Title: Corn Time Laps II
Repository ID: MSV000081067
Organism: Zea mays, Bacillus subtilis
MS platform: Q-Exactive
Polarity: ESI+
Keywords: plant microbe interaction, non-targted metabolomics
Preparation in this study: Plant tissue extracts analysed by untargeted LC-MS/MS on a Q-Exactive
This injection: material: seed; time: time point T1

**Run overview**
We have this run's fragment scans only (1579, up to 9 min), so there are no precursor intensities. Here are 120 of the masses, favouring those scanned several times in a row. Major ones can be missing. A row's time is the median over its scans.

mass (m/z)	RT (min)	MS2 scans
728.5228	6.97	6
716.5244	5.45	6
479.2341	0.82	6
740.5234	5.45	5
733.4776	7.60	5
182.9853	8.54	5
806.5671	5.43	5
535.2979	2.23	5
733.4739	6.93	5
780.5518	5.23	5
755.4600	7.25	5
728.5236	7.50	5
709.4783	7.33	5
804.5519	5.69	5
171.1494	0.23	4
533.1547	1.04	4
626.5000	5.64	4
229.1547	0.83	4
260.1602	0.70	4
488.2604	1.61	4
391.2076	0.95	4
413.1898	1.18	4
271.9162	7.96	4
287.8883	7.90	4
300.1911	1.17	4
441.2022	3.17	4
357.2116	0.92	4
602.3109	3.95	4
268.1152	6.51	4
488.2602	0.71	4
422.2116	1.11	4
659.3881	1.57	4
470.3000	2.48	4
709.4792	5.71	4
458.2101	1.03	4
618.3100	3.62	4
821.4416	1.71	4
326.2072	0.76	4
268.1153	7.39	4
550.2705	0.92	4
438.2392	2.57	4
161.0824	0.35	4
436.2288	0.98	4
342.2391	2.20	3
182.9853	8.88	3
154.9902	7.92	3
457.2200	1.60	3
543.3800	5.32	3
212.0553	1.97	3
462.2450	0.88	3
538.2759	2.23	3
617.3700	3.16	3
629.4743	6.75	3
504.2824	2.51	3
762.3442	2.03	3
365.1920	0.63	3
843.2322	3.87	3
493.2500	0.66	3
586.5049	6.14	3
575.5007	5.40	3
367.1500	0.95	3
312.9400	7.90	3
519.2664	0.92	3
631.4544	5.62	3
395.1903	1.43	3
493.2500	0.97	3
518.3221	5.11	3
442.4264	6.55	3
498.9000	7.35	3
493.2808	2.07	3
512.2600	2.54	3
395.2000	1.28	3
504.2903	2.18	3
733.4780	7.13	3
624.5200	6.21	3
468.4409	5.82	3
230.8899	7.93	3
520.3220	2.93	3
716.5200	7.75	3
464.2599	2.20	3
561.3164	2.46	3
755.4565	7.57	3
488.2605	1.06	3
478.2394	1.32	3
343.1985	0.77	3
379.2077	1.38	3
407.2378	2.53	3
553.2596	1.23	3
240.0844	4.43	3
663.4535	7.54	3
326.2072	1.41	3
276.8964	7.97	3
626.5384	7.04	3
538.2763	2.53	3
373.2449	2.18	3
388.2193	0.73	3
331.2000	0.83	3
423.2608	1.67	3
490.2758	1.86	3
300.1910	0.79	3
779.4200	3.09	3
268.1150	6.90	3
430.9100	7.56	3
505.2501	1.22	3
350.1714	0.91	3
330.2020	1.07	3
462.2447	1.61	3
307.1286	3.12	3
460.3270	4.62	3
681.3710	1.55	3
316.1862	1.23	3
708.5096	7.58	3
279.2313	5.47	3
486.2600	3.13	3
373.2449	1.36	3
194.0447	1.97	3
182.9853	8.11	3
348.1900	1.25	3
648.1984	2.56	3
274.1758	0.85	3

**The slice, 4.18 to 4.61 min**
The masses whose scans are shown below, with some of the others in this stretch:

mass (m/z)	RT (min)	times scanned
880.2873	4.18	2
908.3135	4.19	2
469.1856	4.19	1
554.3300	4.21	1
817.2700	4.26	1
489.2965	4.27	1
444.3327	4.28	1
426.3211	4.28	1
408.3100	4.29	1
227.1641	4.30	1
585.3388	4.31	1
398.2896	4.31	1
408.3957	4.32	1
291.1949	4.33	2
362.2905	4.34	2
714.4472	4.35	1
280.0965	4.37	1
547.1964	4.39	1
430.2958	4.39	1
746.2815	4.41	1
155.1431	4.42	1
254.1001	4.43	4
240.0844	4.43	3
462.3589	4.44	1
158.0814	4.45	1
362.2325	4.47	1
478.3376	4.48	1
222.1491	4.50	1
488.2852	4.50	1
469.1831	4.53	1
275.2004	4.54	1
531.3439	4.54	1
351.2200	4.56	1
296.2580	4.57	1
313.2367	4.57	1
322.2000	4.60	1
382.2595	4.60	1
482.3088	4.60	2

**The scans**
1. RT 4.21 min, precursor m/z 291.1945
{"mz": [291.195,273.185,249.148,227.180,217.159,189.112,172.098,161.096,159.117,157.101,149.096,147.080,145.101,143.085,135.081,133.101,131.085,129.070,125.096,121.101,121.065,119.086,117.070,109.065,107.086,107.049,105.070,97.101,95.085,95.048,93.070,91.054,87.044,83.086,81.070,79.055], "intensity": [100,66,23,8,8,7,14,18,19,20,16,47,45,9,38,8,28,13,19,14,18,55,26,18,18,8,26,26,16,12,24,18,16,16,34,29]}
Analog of FA 18:4;O; mass difference -2.0157, -H2. (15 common, 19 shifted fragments) Formula C18H26O3, [M+H]+. The link is tentative.

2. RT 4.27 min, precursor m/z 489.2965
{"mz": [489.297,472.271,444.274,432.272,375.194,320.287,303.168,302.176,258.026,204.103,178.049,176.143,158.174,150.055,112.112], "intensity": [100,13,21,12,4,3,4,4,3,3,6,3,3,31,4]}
The ion is C27H41N2O6+.

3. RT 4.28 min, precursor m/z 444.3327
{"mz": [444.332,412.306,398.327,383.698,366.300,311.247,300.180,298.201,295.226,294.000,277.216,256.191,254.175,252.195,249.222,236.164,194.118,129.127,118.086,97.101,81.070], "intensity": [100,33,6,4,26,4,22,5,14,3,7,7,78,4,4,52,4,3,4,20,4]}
Ion C24H46NO6+, likely [M+H]+ of C24H45NO6; structure open.

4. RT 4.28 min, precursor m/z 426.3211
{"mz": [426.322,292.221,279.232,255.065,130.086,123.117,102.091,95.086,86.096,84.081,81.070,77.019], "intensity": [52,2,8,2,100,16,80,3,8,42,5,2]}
Best ion formula, uncertain: C24H44NO5+. Class: Carboxylic acids and derivatives.

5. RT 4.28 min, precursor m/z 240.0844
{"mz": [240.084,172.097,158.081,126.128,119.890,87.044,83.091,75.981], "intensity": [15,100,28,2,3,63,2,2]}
Ion C9H15NNaO5+, likely [M+Na]+ of C9H15NO5; structure open. Class: Carboxylic acids and derivatives. Another ion of the same compound would help confirm this.

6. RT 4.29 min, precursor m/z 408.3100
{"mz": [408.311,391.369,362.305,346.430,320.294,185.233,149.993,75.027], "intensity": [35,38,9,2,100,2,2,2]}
The ion is C24H42NO4+.
Chance of each structure for C24H38O4 [M+NH4]+:
  0.18 Diisooctyl phthalate, CC(C)CCCCCOC(=O)c1ccccc1C(=O)OCCCCCC(C)C
  0.04 Dioctyl Phthalate, CCCCCCCCOC(=O)c1ccccc1C(=O)OCCCCCCCC
  0.78 other

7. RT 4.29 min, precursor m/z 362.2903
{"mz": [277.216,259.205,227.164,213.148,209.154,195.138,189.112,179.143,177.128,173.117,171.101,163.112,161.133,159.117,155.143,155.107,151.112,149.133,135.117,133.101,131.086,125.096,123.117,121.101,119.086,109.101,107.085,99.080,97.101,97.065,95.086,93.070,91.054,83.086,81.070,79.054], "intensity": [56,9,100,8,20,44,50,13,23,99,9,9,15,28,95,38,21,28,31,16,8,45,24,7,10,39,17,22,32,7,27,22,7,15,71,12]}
The ion is C19H40NO5+. Class: Fatty Acyls.

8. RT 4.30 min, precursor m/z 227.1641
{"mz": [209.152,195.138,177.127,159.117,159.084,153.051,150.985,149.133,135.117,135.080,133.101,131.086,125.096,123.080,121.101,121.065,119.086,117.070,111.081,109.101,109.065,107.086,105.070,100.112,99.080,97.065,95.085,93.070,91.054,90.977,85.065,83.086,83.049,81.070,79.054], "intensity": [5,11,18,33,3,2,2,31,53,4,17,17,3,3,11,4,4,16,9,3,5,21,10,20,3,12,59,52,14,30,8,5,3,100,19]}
The ion is C13H23O3+.

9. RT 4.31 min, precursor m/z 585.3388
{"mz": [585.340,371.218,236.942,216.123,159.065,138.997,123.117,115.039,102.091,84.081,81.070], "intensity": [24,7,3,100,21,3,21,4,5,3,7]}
Best ion formula, uncertain: C29H49N2O10+.

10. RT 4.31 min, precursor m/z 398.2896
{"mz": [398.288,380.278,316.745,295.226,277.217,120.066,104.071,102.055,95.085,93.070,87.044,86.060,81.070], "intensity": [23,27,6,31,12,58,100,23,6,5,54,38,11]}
Ion C22H40NO5+, likely [M+H]+ of C22H39NO5; structure open.

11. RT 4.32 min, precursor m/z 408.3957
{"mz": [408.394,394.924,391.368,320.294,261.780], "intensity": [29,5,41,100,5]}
Mass differences fit NH3 to 391.368. Ion C25H50N3O+, likely [M+H]+ of C25H49N3O; structure open.
Chance of each structure for C25H49N3O [M+H]+:
  0.26 CCCCCC=CCC=CCCCCCCCC(=O)NCCCN(C)CCCN
  0.74 other

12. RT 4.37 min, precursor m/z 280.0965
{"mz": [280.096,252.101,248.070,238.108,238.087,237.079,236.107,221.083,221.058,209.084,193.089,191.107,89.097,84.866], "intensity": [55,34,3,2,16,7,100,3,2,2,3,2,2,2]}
Best ion formula, uncertain: C17H14NO3+.

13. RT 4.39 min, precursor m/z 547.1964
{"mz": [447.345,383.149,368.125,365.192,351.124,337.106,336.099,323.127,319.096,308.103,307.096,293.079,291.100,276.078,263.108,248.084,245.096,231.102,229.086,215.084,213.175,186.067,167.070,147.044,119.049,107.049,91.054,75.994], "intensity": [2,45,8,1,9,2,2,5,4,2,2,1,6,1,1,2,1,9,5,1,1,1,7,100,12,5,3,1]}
Ion C31H31O9+, likely [M+H]+ of C31H30O9; structure open.

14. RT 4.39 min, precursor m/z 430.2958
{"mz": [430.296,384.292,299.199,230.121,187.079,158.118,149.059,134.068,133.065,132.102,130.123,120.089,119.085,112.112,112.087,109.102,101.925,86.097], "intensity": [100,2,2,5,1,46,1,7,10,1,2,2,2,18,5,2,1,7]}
Best ion formula, uncertain: C26H40NO4+.

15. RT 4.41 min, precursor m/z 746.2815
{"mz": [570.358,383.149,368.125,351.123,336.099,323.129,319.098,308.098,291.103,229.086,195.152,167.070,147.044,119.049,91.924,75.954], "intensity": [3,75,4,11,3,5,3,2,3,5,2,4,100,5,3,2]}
Ion C40H44NO13+, likely [M+NH4]+ of C40H40O13; structure open.

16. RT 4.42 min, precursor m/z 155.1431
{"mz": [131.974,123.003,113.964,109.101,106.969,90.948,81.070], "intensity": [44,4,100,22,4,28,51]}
Mass differences fit C2H6O to 109.101. Ion C10H19O+, likely [M+H]+ of C10H18O; structure open. Some main peaks are unassigned, so the spectrum may be mixed.

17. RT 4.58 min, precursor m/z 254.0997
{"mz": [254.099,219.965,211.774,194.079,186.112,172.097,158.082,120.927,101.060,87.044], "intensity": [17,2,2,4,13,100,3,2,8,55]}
Tentatively 2-[acetyl(2-acetyloxyethyl)amino]ethyl acetate, CC(=O)OCCN(CCOC(C)=O)C(C)=O (C10H17NO5, [M+Na]+). Class: Carboxylic acids and derivatives.
Chance of each structure for C10H17NO5 [M+Na]+:
  0.65 2-[acetyl(2-acetyloxyethyl)amino]ethyl acetate, CC(=O)OCCN(CCOC(C)=O)C(C)=O
  0.35 other

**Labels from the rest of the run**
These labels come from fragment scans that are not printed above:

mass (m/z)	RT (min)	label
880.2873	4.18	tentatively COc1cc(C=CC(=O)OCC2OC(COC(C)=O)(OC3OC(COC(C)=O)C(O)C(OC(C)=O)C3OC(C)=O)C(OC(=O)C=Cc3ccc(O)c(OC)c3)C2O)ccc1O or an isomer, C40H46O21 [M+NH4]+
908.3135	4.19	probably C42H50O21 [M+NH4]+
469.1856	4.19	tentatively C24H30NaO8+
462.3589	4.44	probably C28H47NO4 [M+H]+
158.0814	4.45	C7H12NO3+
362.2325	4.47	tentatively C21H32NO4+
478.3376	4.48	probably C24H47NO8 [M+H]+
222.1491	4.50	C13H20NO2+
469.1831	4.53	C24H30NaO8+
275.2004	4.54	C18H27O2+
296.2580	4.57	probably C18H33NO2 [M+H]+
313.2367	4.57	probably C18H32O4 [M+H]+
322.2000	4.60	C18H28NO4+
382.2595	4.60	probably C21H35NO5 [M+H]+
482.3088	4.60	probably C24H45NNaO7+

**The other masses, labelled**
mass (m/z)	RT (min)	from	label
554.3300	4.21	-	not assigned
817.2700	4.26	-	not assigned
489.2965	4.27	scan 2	C27H41N2O6+
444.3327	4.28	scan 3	probably C24H45NO6 [M+H]+
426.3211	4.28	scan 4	tentatively C24H44NO5+
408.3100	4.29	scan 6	C24H42NO4+
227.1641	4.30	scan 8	C13H23O3+
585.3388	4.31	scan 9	tentatively C29H49N2O10+
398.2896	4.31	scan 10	probably C22H39NO5 [M+H]+
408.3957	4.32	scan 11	probably C25H49N3O [M+H]+
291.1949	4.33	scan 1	probably C18H26O3 [M+H]+
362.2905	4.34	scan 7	C19H40NO5+
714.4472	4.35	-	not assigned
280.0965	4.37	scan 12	tentatively C17H14NO3+
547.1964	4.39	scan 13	probably C31H30O9 [M+H]+
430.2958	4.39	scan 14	tentatively C26H40NO4+
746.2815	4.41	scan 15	probably C40H40O13 [M+NH4]+
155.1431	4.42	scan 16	probably C10H18O [M+H]+ (the spectrum may be mixed)
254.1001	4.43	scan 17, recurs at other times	tentatively 2-[acetyl(2-acetyloxyethyl)amino]ethyl acetate, C10H17NO5 [M+Na]+, usually a lab contaminant (perhaps background, or a peak's tail)
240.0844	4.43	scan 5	probably C9H15NO5 [M+Na]+
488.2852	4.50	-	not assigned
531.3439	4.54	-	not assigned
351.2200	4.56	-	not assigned